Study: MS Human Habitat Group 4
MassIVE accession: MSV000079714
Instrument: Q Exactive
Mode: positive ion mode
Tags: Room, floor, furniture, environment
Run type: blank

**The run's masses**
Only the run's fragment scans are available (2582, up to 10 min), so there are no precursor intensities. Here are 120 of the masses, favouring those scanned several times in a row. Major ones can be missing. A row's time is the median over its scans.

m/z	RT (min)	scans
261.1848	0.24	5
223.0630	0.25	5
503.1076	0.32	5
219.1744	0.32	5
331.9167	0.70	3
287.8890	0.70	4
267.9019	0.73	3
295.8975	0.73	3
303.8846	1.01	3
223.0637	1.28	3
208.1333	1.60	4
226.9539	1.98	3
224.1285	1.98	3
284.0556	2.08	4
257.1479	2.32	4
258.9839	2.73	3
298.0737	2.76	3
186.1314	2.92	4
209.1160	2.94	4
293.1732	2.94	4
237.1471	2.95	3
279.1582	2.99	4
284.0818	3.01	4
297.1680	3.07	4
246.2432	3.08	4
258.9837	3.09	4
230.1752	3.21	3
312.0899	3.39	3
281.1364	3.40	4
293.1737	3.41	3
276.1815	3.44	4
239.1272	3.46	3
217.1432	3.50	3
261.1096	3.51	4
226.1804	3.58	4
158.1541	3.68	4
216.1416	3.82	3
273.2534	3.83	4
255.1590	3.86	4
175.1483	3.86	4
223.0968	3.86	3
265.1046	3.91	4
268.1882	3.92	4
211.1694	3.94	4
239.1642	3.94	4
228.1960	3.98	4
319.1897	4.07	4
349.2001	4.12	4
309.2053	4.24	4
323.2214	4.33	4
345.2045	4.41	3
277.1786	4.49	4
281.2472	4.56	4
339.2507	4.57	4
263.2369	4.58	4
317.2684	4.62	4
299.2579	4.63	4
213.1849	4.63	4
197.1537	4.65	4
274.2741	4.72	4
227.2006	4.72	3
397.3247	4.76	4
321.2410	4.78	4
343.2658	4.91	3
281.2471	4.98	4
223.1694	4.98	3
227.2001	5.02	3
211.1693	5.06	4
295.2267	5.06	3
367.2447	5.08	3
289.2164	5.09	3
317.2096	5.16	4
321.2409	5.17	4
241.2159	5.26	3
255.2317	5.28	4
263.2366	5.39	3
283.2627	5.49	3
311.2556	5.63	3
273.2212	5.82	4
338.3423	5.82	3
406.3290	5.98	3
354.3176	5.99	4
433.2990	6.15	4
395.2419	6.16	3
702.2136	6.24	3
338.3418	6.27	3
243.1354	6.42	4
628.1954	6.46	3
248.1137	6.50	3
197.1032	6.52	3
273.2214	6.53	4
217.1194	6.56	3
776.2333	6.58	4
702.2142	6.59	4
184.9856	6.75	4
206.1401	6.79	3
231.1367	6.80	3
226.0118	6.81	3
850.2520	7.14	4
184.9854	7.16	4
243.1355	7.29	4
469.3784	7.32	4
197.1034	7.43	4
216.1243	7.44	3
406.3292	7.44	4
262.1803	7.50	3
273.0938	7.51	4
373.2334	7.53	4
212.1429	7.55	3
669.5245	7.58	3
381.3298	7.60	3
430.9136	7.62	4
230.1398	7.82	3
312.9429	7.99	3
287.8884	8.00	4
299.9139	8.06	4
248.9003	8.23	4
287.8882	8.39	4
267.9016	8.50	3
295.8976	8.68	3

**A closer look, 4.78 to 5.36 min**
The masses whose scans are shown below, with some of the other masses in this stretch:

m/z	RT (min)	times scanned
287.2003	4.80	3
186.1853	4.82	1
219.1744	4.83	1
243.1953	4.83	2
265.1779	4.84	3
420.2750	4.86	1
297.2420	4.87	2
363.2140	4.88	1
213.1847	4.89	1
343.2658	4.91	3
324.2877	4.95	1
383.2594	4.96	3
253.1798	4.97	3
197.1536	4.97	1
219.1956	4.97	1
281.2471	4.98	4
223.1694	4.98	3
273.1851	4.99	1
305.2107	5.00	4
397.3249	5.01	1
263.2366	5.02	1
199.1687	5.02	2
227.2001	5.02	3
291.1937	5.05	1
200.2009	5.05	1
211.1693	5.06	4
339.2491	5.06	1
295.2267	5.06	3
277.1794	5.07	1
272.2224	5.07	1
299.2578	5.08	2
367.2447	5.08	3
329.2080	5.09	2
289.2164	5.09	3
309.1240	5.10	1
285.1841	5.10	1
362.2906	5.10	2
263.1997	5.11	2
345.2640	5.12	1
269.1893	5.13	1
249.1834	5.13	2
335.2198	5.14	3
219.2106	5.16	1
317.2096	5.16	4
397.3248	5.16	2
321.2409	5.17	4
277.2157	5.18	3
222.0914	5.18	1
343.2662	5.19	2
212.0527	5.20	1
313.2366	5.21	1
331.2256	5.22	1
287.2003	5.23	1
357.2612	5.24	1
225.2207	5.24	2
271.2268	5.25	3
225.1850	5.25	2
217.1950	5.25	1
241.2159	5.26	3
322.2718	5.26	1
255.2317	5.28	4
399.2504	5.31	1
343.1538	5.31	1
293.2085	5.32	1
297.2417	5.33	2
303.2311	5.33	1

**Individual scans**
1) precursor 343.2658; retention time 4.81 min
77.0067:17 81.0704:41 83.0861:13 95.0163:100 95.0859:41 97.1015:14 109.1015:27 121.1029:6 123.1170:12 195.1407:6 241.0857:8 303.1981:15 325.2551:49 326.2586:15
Likely formula C20H38O2S ([M+H]+, ion C20H39O2S+). (p = 0.72).
Chance of each structure for C20H38O2S [M+H]+:
  CCCCCC=CCC=CCCCCCCCCS(=O)CCO (in silico), p=18%
  not listed, p=82%
Peaks:
  325.2551 = C20H37OS+ (loss of H2O)
  123.1170 = C9H15+
  109.1015 = C8H13+
  97.1015 = C7H13+
  95.0859 = C7H11+
  95.0163 = C2H7O2S+
  83.0861 = C6H11+
  81.0704 = C6H9+
  77.0067 = C2H5OS+

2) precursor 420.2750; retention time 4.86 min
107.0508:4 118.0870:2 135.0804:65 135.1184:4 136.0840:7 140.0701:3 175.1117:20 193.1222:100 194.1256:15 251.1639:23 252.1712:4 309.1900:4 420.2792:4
[M+NH4]+ of C24H34O5, probably CC(O)COc1ccc(C(C)(C)c2ccc(OCC(C)OCC(C)O)cc2)cc1. (p = 0.71). Likely class: Benzene and substituted derivatives.
Chance of each structure for C24H34O5 [M+NH4]+:
  CC(O)COc1ccc(C(C)(C)c2ccc(OCC(C)OCC(C)O)cc2)cc1, p=71%
  not listed, p=29%
Peaks:
  420.2792 = C24H38NO5+ precursor
  251.1639 = C15H23O3+
  193.1222 = C12H17O2+
  175.1117 = C12H15O+
  135.0804 = C9H11O+

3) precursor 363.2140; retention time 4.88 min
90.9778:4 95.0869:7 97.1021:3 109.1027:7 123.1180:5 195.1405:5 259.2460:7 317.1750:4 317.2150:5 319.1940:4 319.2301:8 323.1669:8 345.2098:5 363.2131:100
Tentative composition C19H32NaO5+. This ion alone may not settle the call.

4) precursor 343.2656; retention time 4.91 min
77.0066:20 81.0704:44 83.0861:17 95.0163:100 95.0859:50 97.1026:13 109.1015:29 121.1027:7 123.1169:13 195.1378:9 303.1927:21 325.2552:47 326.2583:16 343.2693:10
Likely formula C20H38O2S ([M+H]+, ion C20H39O2S+). (p = 0.72).
Chance of each structure for C20H38O2S [M+H]+:
  CCCCCC=CCC=CCCCCCCCCS(=O)CCO (in silico), p=18%
  not listed, p=82%
Peaks:
  343.2693 = C20H39O2S+ precursor
  325.2552 = C20H37OS+ (loss of H2O)
  195.1378 = C12H19O2+
  123.1169 = C9H15+
  109.1015 = C8H13+
  95.0859 = C7H11+
  95.0163 = C2H7O2S+
  83.0861 = C6H11+
  81.0704 = C6H9+
  77.0066 = C2H5OS+

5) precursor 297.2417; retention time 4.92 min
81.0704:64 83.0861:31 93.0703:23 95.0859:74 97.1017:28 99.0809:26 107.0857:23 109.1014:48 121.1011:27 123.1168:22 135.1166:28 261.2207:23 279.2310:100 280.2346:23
Ion formula C18H33O3+; adduct and structure open. (p = 1.00).
Peaks:
  279.2310 = C18H31O2+ (loss of H2O)
  261.2207 = C18H29O+ (loss of 2 H2O)
  135.1166 = C10H15+
  123.1168 = C9H15+
  121.1011 = C9H13+
  109.1014 = C8H13+
  107.0857 = C8H11+
  99.0809 = C6H11O+
  97.1017 = C7H13+
  95.0859 = C7H11+
  93.0703 = C7H9+
  83.0861 = C6H11+
  81.0704 = C6H9+

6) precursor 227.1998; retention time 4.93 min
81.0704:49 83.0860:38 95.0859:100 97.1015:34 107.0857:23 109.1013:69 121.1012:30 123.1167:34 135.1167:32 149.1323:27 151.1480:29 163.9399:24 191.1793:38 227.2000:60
Ion formula C14H27O2+; adduct and structure open. (p = 1.00).
Peaks:
  227.2000 = C14H27O2+ precursor
  191.1793 = C14H23+ (loss of 2 H2O)
  151.1480 = C11H19+ (loss of C3H8O2)
  149.1323 = C11H17+
  123.1167 = C9H15+
  121.1012 = C9H13+
  109.1013 = C8H13+
  107.0857 = C8H11+
  97.1015 = C7H13+
  95.0859 = C7H11+
  83.0860 = C6H11+
  81.0704 = C6H9+

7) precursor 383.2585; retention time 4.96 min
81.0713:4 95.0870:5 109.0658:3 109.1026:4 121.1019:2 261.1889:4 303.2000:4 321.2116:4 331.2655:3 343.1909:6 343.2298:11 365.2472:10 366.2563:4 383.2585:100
Low-mass fragments fit 121.1019 C9H13+, 109.0658 C7H9O+.

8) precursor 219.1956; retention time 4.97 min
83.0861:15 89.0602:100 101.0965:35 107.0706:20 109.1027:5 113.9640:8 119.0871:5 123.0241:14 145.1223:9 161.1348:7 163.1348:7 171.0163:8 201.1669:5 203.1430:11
Tentative composition C12H27O3+. The call may need more than this one scan. (p = 0.67).
Peaks:
  145.1223 = C8H17O2+ (loss of C4H10O)
  107.0706 = C4H11O3+
  101.0965 = C6H13O+
  83.0861 = C6H11+

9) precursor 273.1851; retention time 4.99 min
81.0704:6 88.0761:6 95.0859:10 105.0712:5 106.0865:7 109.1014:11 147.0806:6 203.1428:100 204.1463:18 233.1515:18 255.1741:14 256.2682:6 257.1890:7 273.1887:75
Neutral losses: H2O to 255.1741. Formula candidates: C18H25O2+ 0.88. If C18H25O2+: peaks explained: 255.1741 C18H23O+, 203.1428 C14H19O+, 147.0806 C10H11O+, 109.1014 C8H13+, 95.0859 C7H11+, 81.0704 C6H9+.

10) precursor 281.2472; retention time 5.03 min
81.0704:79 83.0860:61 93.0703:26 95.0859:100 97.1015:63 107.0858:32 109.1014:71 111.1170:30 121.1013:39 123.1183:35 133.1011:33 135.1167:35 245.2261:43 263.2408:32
Ion formula C18H33O2+; adduct and structure open. (p = 1.00). Likely class: Fatty Acyls.
Peaks:
  245.2261 = C18H29+ (loss of 2 H2O)
  135.1167 = C10H15+
  133.1011 = C10H13+
  121.1013 = C9H13+
  111.1170 = C8H15+
  109.1014 = C8H13+
  107.0858 = C8H11+
  97.1015 = C7H13+
  95.0859 = C7H11+
  93.0703 = C7H9+
  83.0860 = C6H11+
  81.0704 = C6H9+

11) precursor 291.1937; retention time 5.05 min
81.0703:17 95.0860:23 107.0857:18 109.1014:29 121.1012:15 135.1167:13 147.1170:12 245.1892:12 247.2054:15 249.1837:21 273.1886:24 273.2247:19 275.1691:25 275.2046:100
Neutral losses: C2H2O to 249.1837, CO2 to 247.2054, CH2O2 to 245.1892. Low-mass fragments fit 147.1170 C11H15+, 135.1167 C10H15+, 121.1012 C9H13+, 109.1014 C8H13+, 107.0857 C8H11+, 95.0860 C7H11+, 81.0703 C6H9+.

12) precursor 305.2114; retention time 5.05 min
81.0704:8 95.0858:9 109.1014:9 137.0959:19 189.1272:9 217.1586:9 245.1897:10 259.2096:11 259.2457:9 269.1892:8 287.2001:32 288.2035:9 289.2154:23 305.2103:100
Ion formula C19H29O3+; adduct and structure open. (p = 0.99).
Peaks:
  305.2103 = C19H29O3+ precursor
  287.2001 = C19H27O2+ (loss of H2O)
  269.1892 = C19H25O+ (loss of 2 H2O)
  245.1897 = C17H25O+ (loss of C2H4O2)
  217.1586 = C15H21O+ (loss of C4H8O2)
  189.1272 = C13H17O+
  137.0959 = C9H13O+
  109.1014 = C8H13+
  95.0858 = C7H11+
  81.0704 = C6H9+

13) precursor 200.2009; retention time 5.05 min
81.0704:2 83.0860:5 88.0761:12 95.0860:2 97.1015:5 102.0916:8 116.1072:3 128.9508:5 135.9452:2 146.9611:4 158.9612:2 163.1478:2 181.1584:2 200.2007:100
Likely formula C12H25NO ([M+H]+, ion C12H26NO+). (p = 0.94).
Peaks:
  200.2007 = C12H26NO+ precursor
  116.1072 = C6H14NO+ (loss of C6H12)
  102.0916 = C5H12NO+ (loss of C7H14)
  97.1015 = C7H13+
  95.0860 = C7H11+
  88.0761 = C4H10NO+
  83.0860 = C6H11+
  81.0704 = C6H9+

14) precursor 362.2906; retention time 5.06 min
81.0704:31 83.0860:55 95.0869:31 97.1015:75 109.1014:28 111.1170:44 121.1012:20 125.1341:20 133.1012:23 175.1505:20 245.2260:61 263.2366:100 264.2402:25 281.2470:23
Tentative composition C19H40NO5+. (p = 0.80).
Peaks:
  281.2470 = C18H33O2+
  263.2366 = C18H31O+
  245.2260 = C18H29+
  133.1012 = C10H13+
  121.1012 = C9H13+
  111.1170 = C8H15+
  109.1014 = C8H13+
  97.1015 = C7H13+
  83.0860 = C6H11+
  81.0704 = C6H9+

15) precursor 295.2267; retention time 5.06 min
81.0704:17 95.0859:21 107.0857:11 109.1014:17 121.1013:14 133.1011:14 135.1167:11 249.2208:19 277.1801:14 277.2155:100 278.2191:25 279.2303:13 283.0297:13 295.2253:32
Ion formula C18H31O3+; adduct and structure open. (p = 1.00).
Peaks:
  295.2253 = C18H31O3+ precursor
  277.2155 = C18H29O2+ (loss of H2O)
  249.2208 = C17H29O+ (loss of CH2O2)
  135.1167 = C10H15+
  133.1011 = C10H13+
  121.1013 = C9H13+
  109.1014 = C8H13+
  107.0857 = C8H11+
  95.0859 = C7H11+
  81.0704 = C6H9+

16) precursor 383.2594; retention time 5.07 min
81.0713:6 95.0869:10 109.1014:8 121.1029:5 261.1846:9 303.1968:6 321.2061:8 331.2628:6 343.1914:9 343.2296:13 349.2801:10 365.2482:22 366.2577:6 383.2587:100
Low-mass fragments fit 109.1014 C8H13+.

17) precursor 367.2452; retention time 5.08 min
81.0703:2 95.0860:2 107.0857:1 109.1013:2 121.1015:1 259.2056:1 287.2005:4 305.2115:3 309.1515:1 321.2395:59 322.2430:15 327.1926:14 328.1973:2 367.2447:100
[M+Na]+ of C19H36O5; probably bempedoic acid, CC(C)(CCCCCC(O)CCCCCC(C)(C)C(=O)O)C(=O)O or a near isomer. (p = 0.82).
Peaks:
  367.2447 = C19H36NaO5+ precursor
  321.2395 = C18H34NaO3+ (loss of CH2O2)
  95.0860 = C7H11+

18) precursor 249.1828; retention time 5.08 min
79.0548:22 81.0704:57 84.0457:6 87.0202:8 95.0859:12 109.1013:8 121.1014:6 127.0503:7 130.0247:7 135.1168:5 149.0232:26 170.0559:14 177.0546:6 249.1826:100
Likely formula C14H26O2 ([M+Na]+, ion C14H26NaO2+). This ion alone may not settle the call. (p = 0.91).
Peaks:
  249.1826 = C14H26NaO2+ precursor
  135.1168 = C10H15+
  121.1014 = C9H13+
  109.1013 = C8H13+
  95.0859 = C7H11+
  81.0704 = C6H9+
  79.0548 = C6H7+

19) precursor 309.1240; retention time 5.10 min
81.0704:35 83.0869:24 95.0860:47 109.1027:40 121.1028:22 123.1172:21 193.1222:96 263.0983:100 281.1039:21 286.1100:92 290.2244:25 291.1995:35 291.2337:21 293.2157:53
Low-mass fragments fit 123.1172 C9H15+, 95.0860 C7H11+, 81.0704 C6H9+.

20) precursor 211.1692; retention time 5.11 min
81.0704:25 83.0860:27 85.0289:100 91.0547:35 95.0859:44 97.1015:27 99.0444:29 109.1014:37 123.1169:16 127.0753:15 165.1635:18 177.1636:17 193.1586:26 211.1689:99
Likely formula C13H22O2 ([M+H]+, ion C13H23O2+). (p = 0.80).
Peaks:
  211.1689 = C13H23O2+ precursor
  193.1586 = C13H21O+ (loss of H2O)
  165.1635 = C12H21+ (loss of CH2O2)
  127.0753 = C7H11O2+ (loss of C6H12)
  123.1169 = C9H15+ (loss of C4H8O2)
  109.1014 = C8H13+
  99.0444 = C5H7O2+
  97.1015 = C7H13+
  95.0859 = C7H11+
  91.0547 = C7H7+
  85.0289 = C4H5O2+
  83.0860 = C6H11+
  81.0704 = C6H9+

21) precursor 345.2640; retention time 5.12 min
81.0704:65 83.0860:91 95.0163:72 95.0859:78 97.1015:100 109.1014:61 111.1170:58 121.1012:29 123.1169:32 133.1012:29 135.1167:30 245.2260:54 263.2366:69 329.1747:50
Comes out with scan 17, and together they fit one molecule, C19H36O5, as [M+Na]+ there and [M+H]+ here. So this ion is probably C19H37O5+.
Chance of each structure for C19H36O5 [M+H]+:
  bempedoic acid, CC(C)(CCCCCC(O)CCCCCC(C)(C)C(=O)O)C(=O)O, p=48%
  not listed, p=52%
Peaks:
  263.2366 = C18H31O+
  245.2260 = C18H29+
  135.1167 = C10H15+
  133.1012 = C10H13+
  123.1169 = C9H15+
  121.1012 = C9H13+
  111.1170 = C8H15+
  109.1014 = C8H13+
  97.1015 = C7H13+
  95.0859 = C7H11+
  83.0860 = C6H11+
  81.0704 = C6H9+

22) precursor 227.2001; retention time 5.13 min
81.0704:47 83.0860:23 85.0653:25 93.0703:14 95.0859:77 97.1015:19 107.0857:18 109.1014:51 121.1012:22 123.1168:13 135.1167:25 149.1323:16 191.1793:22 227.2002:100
Ion formula C14H27O2+; adduct and structure open. (p = 1.00).
Peaks:
  227.2002 = C14H27O2+ precursor
  191.1793 = C14H23+ (loss of 2 H2O)
  149.1323 = C11H17+
  123.1168 = C9H15+
  121.1012 = C9H13+
  109.1014 = C8H13+
  107.0857 = C8H11+
  97.1015 = C7H13+
  95.0859 = C7H11+
  93.0703 = C7H9+
  85.0653 = C5H9O+
  83.0860 = C6H11+
  81.0704 = C6H9+

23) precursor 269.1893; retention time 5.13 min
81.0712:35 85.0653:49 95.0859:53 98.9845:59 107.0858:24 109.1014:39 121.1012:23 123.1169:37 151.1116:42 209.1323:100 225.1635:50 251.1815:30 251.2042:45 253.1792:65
Low-mass fragments fit 123.1169 C9H15+, 121.1012 C9H13+, 109.1014 C8H13+, 107.0858 C8H11+, 95.0859 C7H11+, 85.0653 C5H9O+.

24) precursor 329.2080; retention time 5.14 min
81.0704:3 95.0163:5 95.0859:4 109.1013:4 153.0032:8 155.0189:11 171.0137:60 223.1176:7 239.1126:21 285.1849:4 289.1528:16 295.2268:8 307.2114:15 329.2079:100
Low-mass fragments fit 109.1013 C8H13+, 95.0859 C7H11+, 81.0704 C6H9+.

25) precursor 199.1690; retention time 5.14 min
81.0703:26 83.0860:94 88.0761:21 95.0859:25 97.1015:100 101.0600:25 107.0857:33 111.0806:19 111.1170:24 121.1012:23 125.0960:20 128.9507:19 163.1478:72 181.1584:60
Likely formula C12H22O2 ([M+H]+, ion C12H23O2+). (p = 0.81).
Peaks:
  181.1584 = C12H21O+ (loss of H2O)
  163.1478 = C12H19+ (loss of 2 H2O)
  125.0960 = C8H13O+ (loss of C4H10O)
  121.1012 = C9H13+
  111.1170 = C8H15+ (loss of C4H8O2)
  111.0806 = C7H11O+ (loss of C5H12O)
  107.0857 = C8H11+
  101.0600 = C5H9O2+ (loss of C7H14)
  97.1015 = C7H13+
  95.0859 = C7H11+
  83.0860 = C6H11+
  81.0703 = C6H9+

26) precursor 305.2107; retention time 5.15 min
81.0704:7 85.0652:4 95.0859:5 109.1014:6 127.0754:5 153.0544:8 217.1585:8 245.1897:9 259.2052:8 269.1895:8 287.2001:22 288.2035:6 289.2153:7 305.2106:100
Ion formula C19H29O3+; adduct and structure open. (p = 1.00).
Peaks:
  305.2106 = C19H29O3+ precursor
  287.2001 = C19H27O2+ (loss of H2O)
  269.1895 = C19H25O+ (loss of 2 H2O)
  259.2052 = C18H27O+ (loss of CH2O2)
  245.1897 = C17H25O+ (loss of C2H4O2)
  217.1585 = C15H21O+ (loss of C4H8O2)
  153.0544 = C8H9O3+
  127.0754 = C7H11O2+
  109.1014 = C8H13+
  95.0859 = C7H11+
  85.0652 = C5H9O+
  81.0704 = C6H9+

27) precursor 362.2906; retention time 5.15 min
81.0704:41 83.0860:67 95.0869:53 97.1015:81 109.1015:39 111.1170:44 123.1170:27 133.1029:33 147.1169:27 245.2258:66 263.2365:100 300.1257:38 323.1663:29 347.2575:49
Appears at about the same time as scan 17, and together they fit one molecule, C19H36O5, as [M+Na]+ there and [M+NH4]+ here. That would make the ion C19H40NO5+.
Peaks:
  263.2365 = C18H31O+
  245.2258 = C18H29+
  147.1169 = C11H15+
  123.1170 = C9H15+
  111.1170 = C8H15+
  109.1015 = C8H13+
  97.1015 = C7H13+
  83.0860 = C6H11+
  81.0704 = C6H9+

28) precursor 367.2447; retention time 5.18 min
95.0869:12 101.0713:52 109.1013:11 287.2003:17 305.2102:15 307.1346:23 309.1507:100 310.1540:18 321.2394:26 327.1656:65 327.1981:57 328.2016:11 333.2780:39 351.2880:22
Neutral losses: CH2O2 to 321.2394. Low-mass fragments fit 109.1013 C8H13+, 101.0713 C4H9N2O+.

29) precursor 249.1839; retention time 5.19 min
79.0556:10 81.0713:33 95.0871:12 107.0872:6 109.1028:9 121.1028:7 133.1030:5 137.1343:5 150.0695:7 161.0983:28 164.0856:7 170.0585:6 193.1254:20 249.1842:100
Tentative composition C16H25O2+.

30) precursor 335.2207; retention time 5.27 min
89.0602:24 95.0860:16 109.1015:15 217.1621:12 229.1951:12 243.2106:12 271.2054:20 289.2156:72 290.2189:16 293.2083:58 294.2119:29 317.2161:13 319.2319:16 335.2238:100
Ion formula C20H31O4+; adduct and structure open. (p = 0.99).
Peaks:
  335.2238 = C20H31O4+ precursor
  289.2156 = C19H29O2+ (loss of CH2O2)
  271.2054 = C19H27O+ (loss of CH2O2 + H2O)
  243.2106 = C18H27+ (loss of C2H4O4)
  229.1951 = C17H25+
  109.1015 = C8H13+
  95.0860 = C7H11+

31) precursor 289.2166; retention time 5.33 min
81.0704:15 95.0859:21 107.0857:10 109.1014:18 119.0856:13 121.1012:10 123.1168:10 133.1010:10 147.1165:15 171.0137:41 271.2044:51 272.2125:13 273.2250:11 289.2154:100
Ion formula C19H29O2+; adduct and structure open. (p = 0.93).
Peaks:
  289.2154 = C19H29O2+ precursor
  272.2125 = C19H28O+•
  147.1165 = C11H15+
  133.1010 = C10H13+
  123.1168 = C9H15+
  121.1012 = C9H13+
  119.0856 = C9H11+
  109.1014 = C8H13+
  107.0857 = C8H11+
  95.0859 = C7H11+
  81.0704 = C6H9+

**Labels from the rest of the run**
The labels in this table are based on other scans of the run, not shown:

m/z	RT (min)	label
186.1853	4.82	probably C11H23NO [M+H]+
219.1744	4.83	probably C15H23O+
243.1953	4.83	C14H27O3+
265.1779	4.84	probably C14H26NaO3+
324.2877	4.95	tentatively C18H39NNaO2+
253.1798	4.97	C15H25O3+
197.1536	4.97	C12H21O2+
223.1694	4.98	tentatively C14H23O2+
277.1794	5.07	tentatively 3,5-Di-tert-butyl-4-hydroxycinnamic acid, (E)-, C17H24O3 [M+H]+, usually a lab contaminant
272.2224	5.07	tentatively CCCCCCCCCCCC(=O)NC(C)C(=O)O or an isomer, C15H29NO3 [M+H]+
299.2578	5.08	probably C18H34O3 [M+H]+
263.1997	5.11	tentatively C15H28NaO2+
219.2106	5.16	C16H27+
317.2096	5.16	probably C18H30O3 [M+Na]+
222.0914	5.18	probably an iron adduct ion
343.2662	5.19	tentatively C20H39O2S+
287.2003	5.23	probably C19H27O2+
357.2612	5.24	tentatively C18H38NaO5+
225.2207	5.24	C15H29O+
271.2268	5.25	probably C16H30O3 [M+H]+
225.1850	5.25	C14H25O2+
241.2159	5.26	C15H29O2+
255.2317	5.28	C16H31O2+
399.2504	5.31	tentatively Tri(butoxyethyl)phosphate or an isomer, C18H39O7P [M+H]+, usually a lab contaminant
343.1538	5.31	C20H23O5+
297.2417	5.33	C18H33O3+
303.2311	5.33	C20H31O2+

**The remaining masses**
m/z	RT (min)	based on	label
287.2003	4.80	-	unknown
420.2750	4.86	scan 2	likely CC(O)COc1ccc(C(C)(C)c2ccc(OCC(C)OCC(C)O)cc2)cc1, C24H34O5 [M+NH4]+, usually a lab contaminant
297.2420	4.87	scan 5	C18H33O3+
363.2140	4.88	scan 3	tentatively C19H32NaO5+
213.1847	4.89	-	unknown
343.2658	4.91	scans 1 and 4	probably C20H38O2S [M+H]+
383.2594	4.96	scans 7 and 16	unknown
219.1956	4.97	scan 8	tentatively C12H27O3+
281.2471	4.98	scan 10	C18H33O2+
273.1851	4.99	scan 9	unknown
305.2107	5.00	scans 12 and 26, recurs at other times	C19H29O3+ (perhaps background, or a peak's tail)
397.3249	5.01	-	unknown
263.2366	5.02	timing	probably [M+H-2H2O]+ of the molecule that gives 299.2578 (C18H34O3)
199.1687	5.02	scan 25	probably C12H22O2 [M+H]+
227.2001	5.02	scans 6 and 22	C14H27O2+
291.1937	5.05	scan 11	unknown
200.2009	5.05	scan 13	probably C12H25NO [M+H]+
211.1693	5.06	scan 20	probably C13H22O2 [M+H]+
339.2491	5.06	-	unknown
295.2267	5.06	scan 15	C18H31O3+
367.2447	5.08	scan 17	likely bempedoic acid or an isomer, C19H36O5 [M+Na]+
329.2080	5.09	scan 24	unknown
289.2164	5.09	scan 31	C19H29O2+
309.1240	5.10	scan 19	unknown
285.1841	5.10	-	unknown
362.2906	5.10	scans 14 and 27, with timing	probably [M+NH4]+ of the molecule that gives 367.2447 (likely bempedoic acid or an isomer)
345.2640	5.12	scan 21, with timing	probably [M+H]+ of the molecule that gives 367.2447 (likely bempedoic acid or an isomer)
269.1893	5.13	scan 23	unknown
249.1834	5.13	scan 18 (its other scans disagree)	probably C14H26O2 [M+Na]+
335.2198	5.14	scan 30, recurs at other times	C20H31O4+ (perhaps background, or a peak's tail)
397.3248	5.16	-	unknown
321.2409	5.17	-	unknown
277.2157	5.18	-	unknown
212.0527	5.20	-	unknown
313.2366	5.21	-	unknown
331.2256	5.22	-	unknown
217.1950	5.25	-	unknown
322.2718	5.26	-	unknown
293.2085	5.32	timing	probably [M+Na]+ of the molecule that gives 271.2268 (C16H30O3)

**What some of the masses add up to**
- At 5.08 min, 2 masses probably come from one molecule, C18H34O3: 299.2578 [M+H]+ and 263.2366 [M+H-2H2O]+.
- At 5.08 min, 3 masses probably come from one molecule, likely bempedoic acid or an isomer (C19H36O5): 367.2447 [M+Na]+, 345.2640 [M+H]+ and 362.2906 [M+NH4]+.
- At 5.25 min, 2 masses probably come from one molecule, C16H30O3: 271.2268 [M+H]+ and 293.2085 [M+Na]+.